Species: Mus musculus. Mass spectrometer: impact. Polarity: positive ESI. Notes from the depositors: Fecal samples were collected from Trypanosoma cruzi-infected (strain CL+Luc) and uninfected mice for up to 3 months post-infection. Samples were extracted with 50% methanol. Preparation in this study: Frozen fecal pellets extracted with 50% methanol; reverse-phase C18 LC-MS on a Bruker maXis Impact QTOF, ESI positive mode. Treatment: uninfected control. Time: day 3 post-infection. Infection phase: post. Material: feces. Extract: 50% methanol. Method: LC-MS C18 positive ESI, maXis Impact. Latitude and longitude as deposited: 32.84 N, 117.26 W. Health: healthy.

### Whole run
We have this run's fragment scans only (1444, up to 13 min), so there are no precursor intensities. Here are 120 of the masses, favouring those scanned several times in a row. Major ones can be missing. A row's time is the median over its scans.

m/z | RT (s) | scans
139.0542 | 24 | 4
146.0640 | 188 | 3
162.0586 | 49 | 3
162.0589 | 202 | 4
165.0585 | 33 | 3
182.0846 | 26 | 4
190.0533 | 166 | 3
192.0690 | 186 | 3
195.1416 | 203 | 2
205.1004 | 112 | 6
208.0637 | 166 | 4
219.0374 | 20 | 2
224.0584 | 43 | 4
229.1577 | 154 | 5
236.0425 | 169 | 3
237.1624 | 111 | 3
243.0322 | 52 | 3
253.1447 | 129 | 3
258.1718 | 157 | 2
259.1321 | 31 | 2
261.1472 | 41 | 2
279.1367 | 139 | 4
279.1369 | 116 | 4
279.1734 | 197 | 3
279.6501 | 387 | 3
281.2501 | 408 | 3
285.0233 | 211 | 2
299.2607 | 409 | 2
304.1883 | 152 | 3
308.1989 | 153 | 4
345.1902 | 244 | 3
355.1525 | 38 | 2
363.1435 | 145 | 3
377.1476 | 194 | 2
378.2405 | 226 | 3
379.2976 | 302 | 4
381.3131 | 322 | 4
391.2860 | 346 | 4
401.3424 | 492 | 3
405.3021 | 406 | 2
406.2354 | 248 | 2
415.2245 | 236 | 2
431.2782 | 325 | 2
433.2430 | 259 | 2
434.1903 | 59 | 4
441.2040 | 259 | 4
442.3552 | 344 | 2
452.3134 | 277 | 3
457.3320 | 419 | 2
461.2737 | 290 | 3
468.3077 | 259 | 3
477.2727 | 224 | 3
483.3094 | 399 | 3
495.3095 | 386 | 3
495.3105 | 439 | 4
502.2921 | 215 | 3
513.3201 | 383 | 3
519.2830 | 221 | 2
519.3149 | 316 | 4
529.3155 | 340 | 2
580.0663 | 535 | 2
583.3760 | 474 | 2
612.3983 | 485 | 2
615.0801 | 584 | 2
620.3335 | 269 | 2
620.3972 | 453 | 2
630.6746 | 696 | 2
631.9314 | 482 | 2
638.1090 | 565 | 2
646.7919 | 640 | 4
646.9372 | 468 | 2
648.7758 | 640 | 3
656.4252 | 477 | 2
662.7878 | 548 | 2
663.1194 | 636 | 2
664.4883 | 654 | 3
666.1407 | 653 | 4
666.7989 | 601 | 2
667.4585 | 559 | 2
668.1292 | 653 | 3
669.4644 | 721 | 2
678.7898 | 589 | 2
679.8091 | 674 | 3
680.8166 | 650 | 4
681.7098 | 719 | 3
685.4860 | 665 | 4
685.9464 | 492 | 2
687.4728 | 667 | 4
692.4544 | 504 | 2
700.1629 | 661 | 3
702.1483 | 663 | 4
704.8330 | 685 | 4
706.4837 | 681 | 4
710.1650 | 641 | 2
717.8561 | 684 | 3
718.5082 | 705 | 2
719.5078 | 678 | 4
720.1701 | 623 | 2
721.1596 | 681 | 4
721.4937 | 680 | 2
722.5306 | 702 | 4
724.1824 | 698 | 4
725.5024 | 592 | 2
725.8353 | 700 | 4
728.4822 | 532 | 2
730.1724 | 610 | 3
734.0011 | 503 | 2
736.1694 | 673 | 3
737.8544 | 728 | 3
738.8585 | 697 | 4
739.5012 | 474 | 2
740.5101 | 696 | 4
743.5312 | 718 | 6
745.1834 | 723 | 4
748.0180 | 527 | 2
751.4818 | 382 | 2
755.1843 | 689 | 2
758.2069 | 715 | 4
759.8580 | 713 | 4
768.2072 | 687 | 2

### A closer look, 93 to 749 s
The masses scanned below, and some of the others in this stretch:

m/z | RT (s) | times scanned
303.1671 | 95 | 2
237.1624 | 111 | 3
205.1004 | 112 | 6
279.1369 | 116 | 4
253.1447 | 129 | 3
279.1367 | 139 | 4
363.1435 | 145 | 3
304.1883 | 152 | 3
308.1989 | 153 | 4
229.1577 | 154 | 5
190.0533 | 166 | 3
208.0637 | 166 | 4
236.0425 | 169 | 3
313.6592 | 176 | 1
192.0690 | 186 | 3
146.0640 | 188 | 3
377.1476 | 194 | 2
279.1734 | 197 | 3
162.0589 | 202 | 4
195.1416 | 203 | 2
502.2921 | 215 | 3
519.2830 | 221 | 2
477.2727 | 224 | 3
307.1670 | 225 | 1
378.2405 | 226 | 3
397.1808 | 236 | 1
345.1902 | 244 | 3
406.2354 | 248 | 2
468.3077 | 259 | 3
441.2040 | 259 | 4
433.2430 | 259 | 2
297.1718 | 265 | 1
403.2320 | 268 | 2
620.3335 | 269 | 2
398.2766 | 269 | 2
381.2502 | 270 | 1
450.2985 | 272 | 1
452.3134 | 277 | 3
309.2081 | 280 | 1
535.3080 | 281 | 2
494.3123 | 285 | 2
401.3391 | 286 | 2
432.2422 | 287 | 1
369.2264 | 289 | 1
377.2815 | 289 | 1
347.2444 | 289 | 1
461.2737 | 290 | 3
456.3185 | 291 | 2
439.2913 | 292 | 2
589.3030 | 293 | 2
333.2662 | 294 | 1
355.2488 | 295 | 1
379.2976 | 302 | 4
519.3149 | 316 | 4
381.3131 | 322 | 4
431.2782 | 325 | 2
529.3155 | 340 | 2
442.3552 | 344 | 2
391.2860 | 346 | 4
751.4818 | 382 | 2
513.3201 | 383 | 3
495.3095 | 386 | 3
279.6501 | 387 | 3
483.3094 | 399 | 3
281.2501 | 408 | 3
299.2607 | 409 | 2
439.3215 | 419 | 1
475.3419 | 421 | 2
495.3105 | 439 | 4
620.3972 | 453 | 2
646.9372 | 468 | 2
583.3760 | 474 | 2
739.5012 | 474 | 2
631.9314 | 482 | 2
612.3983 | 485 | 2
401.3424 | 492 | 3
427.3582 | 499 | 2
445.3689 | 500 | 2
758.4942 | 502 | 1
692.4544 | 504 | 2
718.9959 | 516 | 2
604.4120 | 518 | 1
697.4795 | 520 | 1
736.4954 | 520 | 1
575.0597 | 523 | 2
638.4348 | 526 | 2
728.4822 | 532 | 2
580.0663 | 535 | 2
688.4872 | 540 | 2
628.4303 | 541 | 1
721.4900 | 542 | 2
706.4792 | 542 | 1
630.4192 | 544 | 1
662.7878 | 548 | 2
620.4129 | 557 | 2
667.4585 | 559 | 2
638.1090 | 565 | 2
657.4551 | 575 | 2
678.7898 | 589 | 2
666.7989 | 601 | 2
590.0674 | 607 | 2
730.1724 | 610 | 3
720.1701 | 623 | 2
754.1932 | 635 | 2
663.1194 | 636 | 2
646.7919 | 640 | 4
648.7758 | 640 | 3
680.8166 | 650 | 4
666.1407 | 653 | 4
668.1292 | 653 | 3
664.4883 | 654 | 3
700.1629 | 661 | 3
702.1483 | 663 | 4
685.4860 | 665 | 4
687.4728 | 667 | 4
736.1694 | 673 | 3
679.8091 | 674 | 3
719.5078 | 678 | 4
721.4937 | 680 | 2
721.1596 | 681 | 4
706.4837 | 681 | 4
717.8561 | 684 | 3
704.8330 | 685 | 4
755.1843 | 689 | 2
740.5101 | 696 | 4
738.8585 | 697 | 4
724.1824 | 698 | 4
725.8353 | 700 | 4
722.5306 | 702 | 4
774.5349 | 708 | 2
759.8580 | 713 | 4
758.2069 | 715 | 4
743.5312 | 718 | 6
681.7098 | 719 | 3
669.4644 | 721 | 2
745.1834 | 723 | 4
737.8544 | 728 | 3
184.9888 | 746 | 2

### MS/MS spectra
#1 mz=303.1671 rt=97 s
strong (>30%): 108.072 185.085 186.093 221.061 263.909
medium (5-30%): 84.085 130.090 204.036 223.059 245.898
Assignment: No confident match or formula.

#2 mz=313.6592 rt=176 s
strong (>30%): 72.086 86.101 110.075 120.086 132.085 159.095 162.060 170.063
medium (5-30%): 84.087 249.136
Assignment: Not annotated.

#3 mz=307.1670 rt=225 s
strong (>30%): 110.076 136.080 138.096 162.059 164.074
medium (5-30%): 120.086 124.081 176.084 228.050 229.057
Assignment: Ion formula C16H23N2O4+; adduct and structure open. This scan alone may not settle the call. Some main peaks are unassigned, so the spectrum may be mixed.

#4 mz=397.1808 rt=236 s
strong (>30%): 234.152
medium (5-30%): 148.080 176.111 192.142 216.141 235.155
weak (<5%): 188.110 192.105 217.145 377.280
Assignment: Best ion formula, uncertain: C19H29N2O5S+.
Peak formulas, by exact mass:
234.152 = C14H20NO2+ loss of C5H9NO3S
216.141 = C14H18NO+ loss of C5H11NO4S
192.142 = C9H22NOS+
176.111 = C8H18NOS+
148.080 = C6H14NOS+

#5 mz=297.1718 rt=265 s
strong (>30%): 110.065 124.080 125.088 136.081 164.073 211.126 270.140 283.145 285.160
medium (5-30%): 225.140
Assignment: Best ion formula, uncertain: C16H25O5+. This spectrum alone may not be enough to confirm it. Some main peaks are unassigned, so the spectrum may be mixed.

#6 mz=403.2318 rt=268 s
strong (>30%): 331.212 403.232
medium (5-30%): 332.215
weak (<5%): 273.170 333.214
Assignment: Ion C18H36NaO8+, likely [M+Na]+ of C18H36O8; structure open.

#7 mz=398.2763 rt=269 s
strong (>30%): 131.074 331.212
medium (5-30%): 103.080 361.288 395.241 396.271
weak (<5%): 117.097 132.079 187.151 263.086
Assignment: Appears at about the same time as scan 6, and the two masses fit one molecule, C18H36O8, as [M+Na]+ there and [M+NH4]+ here. The ion is then C18H40NO8+.
Peak formulas, by exact mass:
331.212 = C17H31O6+

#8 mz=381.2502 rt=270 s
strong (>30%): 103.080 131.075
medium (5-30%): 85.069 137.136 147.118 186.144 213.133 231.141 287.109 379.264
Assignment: Appears at about the same time as scan 6, and together they fit one molecule, C18H36O8, as [M+Na]+ there and [M+H]+ here. That would make the ion C18H37O8+.

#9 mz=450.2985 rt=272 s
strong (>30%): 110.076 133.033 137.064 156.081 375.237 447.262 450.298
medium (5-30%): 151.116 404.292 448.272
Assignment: Best ion formula, uncertain: C24H40N3O5+. This scan alone may not settle the call. Some main peaks are unassigned, so the spectrum may be mixed.

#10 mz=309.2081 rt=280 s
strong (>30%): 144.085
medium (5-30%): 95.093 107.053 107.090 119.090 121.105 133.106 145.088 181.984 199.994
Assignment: Best ion formula, uncertain: C18H29O4+. This spectrum alone may not be enough to confirm it. Some main peaks are unassigned, so the spectrum may be mixed.

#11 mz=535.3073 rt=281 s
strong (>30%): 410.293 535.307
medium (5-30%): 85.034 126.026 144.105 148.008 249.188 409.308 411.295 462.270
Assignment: Best ion formula, uncertain: C25H47N2O8S+.
Candidates for C25H46N2O8S [M+H]+, with the chance of each:
C[N+](C)(C)CC(CC(=O)[O-])OC(=O)CCCCCCCC=CCCCCCC(=O)NCCS(=O)(=O)O (in silico), p=22%
something else, p=78%
Peak formulas, by exact mass:
409.308 = C23H41N2O4+ loss of C2H6O4S
249.188 = C13H29O2S+
148.008 = C4H6NO3S+
126.026 = C5H6N2S+•

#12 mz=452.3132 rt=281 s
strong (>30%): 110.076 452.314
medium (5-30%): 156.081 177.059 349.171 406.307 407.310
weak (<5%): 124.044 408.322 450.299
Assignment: Best ion formula, uncertain: C24H42N3O5+.

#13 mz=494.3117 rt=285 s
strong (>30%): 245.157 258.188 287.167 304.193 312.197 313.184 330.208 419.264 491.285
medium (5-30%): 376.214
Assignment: Best ion formula, uncertain: C27H44NO7+. This spectrum alone may not be enough to confirm it.

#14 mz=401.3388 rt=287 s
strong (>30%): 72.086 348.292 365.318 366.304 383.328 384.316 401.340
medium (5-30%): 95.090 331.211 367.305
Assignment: Ion formula C22H45N2O4+; adduct and structure open. This scan alone may not settle the call.

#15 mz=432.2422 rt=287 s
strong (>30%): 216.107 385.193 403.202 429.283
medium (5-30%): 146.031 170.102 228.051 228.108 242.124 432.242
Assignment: Unassigned.

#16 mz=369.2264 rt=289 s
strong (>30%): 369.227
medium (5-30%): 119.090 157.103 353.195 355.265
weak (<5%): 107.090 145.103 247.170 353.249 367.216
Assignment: Ion formula C18H34NaO6+; adduct and structure open. This ion alone may not settle the call.

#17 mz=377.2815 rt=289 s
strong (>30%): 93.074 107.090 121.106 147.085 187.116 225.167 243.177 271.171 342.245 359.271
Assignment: Best ion formula, uncertain: C22H37N2O3+. This scan alone may not settle the call. Some main peaks are unassigned, so the spectrum may be mixed.

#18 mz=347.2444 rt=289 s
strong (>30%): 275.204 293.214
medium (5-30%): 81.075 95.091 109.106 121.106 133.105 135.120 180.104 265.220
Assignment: Ion formula C18H35O6+; adduct and structure open. This scan alone may not settle the call. Some main peaks are unassigned, so the spectrum may be mixed.

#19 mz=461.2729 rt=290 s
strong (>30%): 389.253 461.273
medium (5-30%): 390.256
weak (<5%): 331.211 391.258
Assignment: Ion C21H42NaO9+, likely [M+Na]+ of C21H42O9; structure open.
Candidates for C21H42O9 [M+Na]+, with the chance of each:
CC(O)COC(C)COC(C)COC(C)COC(C)COC(C)COCCC(=O)O, p=24%
CC(O)COC(C)COC(C)COC(C)COC(C)COC(C)COC(C)C(=O)O (in silico), p=11%
something else, p=65%

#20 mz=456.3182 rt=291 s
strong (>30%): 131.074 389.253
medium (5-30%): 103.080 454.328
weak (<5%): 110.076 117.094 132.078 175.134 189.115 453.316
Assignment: Elutes with scan 19, and together they fit one molecule, C21H42O9, as [M+Na]+ there and [M+NH4]+ here. The ion is then C21H46NO9+.

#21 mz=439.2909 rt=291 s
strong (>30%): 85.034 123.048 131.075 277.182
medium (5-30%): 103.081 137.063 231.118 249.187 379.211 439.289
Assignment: Elutes with scan 19, and the two masses fit one molecule, C21H42O9, as [M+Na]+ there and [M+H]+ here. That would make the ion C21H43O9+.

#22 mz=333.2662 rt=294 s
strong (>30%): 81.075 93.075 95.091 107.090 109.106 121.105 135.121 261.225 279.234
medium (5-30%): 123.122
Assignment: Ion C18H37O5+, likely [M+H]+ of C18H36O5; structure open. Some main peaks are unassigned, so the spectrum may be mixed.

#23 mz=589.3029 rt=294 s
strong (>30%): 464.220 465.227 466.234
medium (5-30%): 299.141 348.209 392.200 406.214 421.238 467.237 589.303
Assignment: Ion C33H41N4O6+, likely [M+H]+ of C33H40N4O6; structure open. Likely class: Tetrapyrroles and derivatives.
Candidates for C33H40N4O6 [M+H]+, with the chance of each:
CC=C1C(=CC2=NC(=Cc3[nH]c(CC4NC(=O)C(CC)=C4C)c(C)c3CCC(=O)O)C(CCC(=O)O)=C2C)NC(=O)C1C (in silico), p=13%
something else, p=87%
Peak formulas, by exact mass:
589.303 = C33H41N4O6+ (precursor)
466.234 = C26H32N3O5+ loss of C7H9NO
465.227 = C28H33O6+ loss of C5H8N4
464.220 = C26H30N3O5+ loss of C7H11NO
406.214 = C24H28N3O3+ loss of C9H13NO3
392.200 = C23H26N3O3+ loss of C10H15NO3
348.209 = C22H26N3O+
299.141 = C17H19N2O3+

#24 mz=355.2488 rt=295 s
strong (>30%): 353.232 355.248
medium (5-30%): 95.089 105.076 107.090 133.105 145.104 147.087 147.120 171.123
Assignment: Appears at about the same time as scan 22, and the two masses fit one molecule, C18H36O5, as [M+H]+ there and [M+Na]+ here. The ion is then C18H36NaO5+.

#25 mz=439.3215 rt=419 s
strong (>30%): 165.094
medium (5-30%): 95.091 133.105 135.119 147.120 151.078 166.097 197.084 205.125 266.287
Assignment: Best ion formula, uncertain: C29H43O3+. Some main peaks are unassigned, so the spectrum may be mixed.

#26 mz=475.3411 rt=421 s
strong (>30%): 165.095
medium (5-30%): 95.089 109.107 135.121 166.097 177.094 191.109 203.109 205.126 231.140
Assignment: Ion C29H47O5+, likely [M+H]+ of C29H46O5; structure open. Some main peaks are unassigned, so the spectrum may be mixed.

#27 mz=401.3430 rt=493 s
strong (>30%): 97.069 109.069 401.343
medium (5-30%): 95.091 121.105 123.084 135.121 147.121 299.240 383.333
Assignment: Ion C27H45O2+, likely [M+H]+ of C27H44O2; structure open. Some main peaks are unassigned, so the spectrum may be mixed.

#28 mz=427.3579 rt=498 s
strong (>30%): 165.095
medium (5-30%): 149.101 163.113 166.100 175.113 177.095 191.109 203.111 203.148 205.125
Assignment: Ion formula C29H47O2+; adduct and structure open. This scan alone may not settle the call. Some main peaks are unassigned, so the spectrum may be mixed.

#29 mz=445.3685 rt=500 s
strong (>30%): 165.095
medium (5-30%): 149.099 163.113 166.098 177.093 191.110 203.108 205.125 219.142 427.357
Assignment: Ion formula C29H49O3+; adduct and structure open. This scan alone may not settle the call. Some main peaks are unassigned, so the spectrum may be mixed.

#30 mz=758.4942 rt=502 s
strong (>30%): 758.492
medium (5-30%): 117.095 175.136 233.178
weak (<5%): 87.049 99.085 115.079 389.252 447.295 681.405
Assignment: No confident match or formula.

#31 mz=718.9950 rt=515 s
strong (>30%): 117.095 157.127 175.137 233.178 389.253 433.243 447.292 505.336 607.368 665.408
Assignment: Not annotated.

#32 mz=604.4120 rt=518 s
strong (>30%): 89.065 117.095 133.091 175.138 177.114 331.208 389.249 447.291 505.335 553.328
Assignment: Best ion formula, uncertain: C28H62NO10S+. This spectrum alone may not be enough to confirm it.

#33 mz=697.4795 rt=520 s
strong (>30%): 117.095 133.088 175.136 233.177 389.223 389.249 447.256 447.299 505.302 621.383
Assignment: Unassigned.

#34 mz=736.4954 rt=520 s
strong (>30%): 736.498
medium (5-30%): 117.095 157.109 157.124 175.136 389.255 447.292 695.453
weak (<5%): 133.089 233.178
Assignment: Unassigned.

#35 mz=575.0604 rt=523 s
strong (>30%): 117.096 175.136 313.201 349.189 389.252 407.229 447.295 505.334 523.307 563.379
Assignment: No confident match or formula.

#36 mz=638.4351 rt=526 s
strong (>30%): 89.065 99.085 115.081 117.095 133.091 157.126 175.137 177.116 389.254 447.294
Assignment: No confident match or formula.

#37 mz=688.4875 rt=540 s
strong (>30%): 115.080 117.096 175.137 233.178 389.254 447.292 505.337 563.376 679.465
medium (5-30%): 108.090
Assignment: Best ion formula, uncertain: C33H70NO13+. This spectrum alone may not be enough to confirm it. Some main peaks are unassigned, so the spectrum may be mixed.

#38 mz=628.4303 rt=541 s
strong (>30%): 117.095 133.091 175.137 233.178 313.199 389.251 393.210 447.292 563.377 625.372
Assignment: Likely siloxane background ion. This scan alone may not settle the call.

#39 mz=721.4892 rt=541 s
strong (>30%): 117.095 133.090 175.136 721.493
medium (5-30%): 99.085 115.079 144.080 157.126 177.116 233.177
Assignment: Best ion formula, uncertain: C39H70NaO10+. This spectrum alone may not be enough to confirm it. Some main peaks are unassigned, so the spectrum may be mixed.

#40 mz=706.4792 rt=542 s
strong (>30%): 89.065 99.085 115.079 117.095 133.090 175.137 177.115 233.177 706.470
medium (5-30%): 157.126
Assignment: Unassigned.

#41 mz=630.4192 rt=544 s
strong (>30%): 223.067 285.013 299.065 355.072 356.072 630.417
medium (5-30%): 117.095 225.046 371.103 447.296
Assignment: Likely siloxane background ion.

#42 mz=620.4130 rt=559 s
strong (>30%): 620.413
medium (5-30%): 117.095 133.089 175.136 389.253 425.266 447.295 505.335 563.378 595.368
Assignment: No confident match or formula.

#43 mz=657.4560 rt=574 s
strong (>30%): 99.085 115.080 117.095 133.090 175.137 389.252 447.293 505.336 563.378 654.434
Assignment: Best ion formula, uncertain: C34H66NaO10+. This spectrum alone may not be enough to confirm it. Some main peaks are unassigned, so the spectrum may be mixed.

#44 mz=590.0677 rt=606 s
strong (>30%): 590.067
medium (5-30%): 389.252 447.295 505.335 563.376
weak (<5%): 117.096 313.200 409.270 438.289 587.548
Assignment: Likely inorganic or metal-containing ion. This scan alone may not settle the call.

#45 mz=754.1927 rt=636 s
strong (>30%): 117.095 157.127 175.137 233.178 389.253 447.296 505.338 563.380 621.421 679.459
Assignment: No confident match or formula.

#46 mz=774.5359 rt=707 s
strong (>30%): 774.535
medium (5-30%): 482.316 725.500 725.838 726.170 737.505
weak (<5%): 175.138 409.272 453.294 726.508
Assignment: No confident match or formula.

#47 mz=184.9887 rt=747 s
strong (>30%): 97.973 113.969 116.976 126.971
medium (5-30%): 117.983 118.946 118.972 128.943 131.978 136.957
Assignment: Likely inorganic or metal-containing ion.

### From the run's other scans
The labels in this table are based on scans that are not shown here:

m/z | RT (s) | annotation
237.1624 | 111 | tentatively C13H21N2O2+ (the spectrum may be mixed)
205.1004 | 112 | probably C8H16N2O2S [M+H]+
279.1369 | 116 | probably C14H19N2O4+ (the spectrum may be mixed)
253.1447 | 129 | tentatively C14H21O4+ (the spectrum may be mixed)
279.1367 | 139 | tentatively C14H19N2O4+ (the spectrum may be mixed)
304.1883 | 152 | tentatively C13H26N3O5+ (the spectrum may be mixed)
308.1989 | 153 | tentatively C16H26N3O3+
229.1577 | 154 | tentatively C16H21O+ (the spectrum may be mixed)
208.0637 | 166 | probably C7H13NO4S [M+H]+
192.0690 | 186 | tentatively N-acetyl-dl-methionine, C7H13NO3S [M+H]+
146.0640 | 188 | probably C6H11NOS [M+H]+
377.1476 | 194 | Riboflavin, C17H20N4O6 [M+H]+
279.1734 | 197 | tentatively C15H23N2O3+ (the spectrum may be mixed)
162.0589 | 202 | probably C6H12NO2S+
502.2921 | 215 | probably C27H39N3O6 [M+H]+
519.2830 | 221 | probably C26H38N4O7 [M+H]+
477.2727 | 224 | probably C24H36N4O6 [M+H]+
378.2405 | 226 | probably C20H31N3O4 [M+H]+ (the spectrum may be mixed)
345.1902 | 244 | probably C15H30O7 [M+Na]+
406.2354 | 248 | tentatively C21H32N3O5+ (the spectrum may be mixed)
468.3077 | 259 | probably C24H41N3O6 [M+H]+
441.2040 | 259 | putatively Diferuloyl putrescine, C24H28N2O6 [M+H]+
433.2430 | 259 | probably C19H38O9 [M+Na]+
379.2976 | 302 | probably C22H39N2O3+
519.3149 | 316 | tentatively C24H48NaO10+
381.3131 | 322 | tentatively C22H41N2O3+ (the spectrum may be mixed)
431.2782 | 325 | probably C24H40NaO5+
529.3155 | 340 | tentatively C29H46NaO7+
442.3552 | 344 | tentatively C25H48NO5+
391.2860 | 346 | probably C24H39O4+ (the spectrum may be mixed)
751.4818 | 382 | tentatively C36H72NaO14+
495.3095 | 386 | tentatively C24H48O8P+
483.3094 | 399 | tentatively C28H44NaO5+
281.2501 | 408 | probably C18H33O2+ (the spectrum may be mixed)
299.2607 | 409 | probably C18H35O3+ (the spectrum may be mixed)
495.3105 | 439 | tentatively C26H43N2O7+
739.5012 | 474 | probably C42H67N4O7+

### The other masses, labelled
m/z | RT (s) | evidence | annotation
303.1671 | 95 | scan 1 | unknown
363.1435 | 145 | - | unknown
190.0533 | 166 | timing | probably [M+H-H2O]+ of the molecule that gives 208.0637 (C7H13NO4S)
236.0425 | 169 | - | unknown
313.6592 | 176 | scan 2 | unknown
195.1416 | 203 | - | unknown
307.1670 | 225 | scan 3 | probably C16H23N2O4+ (the spectrum may be mixed)
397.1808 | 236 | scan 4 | tentatively C19H29N2O5S+
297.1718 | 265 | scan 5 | tentatively C16H25O5+ (the spectrum may be mixed)
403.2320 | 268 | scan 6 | probably C18H36O8 [M+Na]+
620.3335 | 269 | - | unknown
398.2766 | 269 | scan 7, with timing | probably [M+NH4]+ of the molecule that gives 403.2320 (C18H36O8)
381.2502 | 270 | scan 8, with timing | probably [M+H]+ of the molecule that gives 403.2320 (C18H36O8)
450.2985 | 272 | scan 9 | tentatively C24H40N3O5+ (the spectrum may be mixed)
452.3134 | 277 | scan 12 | tentatively C24H42N3O5+
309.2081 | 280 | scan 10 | tentatively C18H29O4+ (the spectrum may be mixed)
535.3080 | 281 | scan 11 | tentatively C25H47N2O8S+
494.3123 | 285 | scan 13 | tentatively C27H44NO7+
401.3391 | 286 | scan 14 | probably C22H45N2O4+
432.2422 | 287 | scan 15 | unknown
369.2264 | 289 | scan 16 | probably C18H34NaO6+
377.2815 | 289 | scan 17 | tentatively C22H37N2O3+ (the spectrum may be mixed)
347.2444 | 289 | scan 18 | probably C18H35O6+ (the spectrum may be mixed)
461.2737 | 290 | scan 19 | probably C21H42O9 [M+Na]+
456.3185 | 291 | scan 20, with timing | probably [M+NH4]+ of the molecule that gives 461.2737 (C21H42O9)
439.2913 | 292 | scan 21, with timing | probably [M+H]+ of the molecule that gives 461.2737 (C21H42O9)
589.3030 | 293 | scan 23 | probably C33H40N4O6 [M+H]+
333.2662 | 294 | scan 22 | probably C18H36O5 [M+H]+ (the spectrum may be mixed)
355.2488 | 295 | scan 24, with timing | probably [M+Na]+ of the molecule that gives 333.2662 (C18H36O5)
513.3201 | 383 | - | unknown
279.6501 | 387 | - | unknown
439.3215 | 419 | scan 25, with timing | probably [M+H-2H2O]+ of the molecule that gives 475.3419 (C29H46O5)
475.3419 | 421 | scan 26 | probably C29H46O5 [M+H]+ (the spectrum may be mixed)
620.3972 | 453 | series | probably a PEG-type polymer or detergent, one of a series with steps of C2H4O
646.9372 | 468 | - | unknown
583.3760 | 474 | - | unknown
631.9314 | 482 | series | probably a PEG-type polymer or detergent, one of a series with steps of C2H4O
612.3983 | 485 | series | probably a PEG-type polymer or detergent, one of a series with steps of C2H4O
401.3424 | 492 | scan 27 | probably C27H44O2 [M+H]+ (the spectrum may be mixed)
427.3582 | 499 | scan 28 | probably C29H47O2+ (the spectrum may be mixed)
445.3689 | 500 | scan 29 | probably C29H49O3+ (the spectrum may be mixed)
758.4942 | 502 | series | probably a PEG-type polymer or detergent, one of a series with steps of C2H4O
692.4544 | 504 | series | probably a PEG-type polymer or detergent, one of a series with steps of C2H4O
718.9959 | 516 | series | probably a PEG-type polymer or detergent, one of a series with steps of C2H4O
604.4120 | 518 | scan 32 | tentatively C28H62NO10S+
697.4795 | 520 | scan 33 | unknown
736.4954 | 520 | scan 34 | unknown
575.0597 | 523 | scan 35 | unknown
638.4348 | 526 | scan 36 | unknown
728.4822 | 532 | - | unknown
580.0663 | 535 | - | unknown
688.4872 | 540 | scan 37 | tentatively C33H70NO13+ (the spectrum may be mixed)
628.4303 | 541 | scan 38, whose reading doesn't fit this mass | probably a PEG-type polymer or detergent, one of a series with steps of C2H4O
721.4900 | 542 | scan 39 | tentatively C39H70NaO10+ (the spectrum may be mixed), in a PEG-type series, so probably a contaminant
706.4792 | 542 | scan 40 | unknown
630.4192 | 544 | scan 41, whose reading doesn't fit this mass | unknown
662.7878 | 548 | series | probably a PEG-type polymer or detergent, one of a series with steps of C2H4O
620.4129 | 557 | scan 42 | unknown
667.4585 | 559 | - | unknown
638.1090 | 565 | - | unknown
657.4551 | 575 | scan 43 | tentatively C34H66NaO10+ (the spectrum may be mixed), in a PEG-type series, so probably a contaminant
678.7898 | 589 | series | probably a PEG-type polymer or detergent, one of a series with steps of C2H4O
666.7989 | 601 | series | probably a PEG-type polymer or detergent, one of a series with steps of C2H4O
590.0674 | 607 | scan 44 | probably an inorganic or metal-containing ion
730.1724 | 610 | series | probably a PEG-type polymer or detergent, one of a series with steps of C2H4O
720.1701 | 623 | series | probably a PEG-type polymer or detergent, one of a series with steps of C2H4O
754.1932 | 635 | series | probably a PEG-type polymer or detergent, one of a series with steps of C2H4O
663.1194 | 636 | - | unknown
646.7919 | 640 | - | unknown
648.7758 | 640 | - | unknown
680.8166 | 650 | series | probably a PEG-type polymer or detergent, one of a series with steps of C2H4O
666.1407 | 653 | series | probably a PEG-type polymer or detergent, one of a series with steps of C2H4O
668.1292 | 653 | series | probably a PEG-type polymer or detergent, one of a series with steps of C2H4O
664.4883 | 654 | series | probably a PEG-type polymer or detergent, one of a series with steps of C2H4O
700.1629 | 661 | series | probably a PEG-type polymer or detergent, one of a series with steps of C2H4O
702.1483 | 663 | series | probably a PEG-type polymer or detergent, one of a series with steps of C2H4O
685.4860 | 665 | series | probably a PEG-type polymer or detergent, one of a series with steps of C2H4O
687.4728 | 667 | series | probably a PEG-type polymer or detergent, one of a series with steps of C2H4O
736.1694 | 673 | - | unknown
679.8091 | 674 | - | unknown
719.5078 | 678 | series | probably a PEG-type polymer or detergent, one of a series with steps of C2H4O
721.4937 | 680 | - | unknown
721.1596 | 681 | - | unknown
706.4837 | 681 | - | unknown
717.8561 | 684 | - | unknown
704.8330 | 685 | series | probably a PEG-type polymer or detergent, one of a series with steps of C2H4O
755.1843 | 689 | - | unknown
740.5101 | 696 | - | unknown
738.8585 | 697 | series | probably a PEG-type polymer or detergent, one of a series with steps of C2H4O
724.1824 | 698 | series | probably a PEG-type polymer or detergent, one of a series with steps of C2H4O
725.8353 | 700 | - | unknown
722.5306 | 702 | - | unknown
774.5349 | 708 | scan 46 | unknown
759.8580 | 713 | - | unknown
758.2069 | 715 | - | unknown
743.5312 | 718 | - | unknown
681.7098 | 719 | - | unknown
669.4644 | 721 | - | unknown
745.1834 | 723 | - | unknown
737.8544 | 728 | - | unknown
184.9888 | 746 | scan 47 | probably an inorganic or metal-containing ion

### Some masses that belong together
- At 166 s, 2 masses probably come from one molecule, C7H13NO4S: 208.0637 [M+H]+ and 190.0533 [M+H-H2O]+.
- At 268 s, 3 masses probably come from one molecule, C18H36O8: 403.2320 [M+Na]+, 381.2502 [M+H]+ and 398.2766 [M+NH4]+.
- At 290 s, 3 masses probably come from one molecule, C21H42O9: 461.2737 [M+Na]+, 439.2913 [M+H]+ and 456.3185 [M+NH4]+.
- At 294 s, 2 masses probably come from one molecule, C18H36O5: 333.2662 [M+H]+ and 355.2488 [M+Na]+.
- At 421 s, 2 masses probably come from one molecule, C29H46O5: 475.3419 [M+H]+ and 439.3215 [M+H-2H2O]+.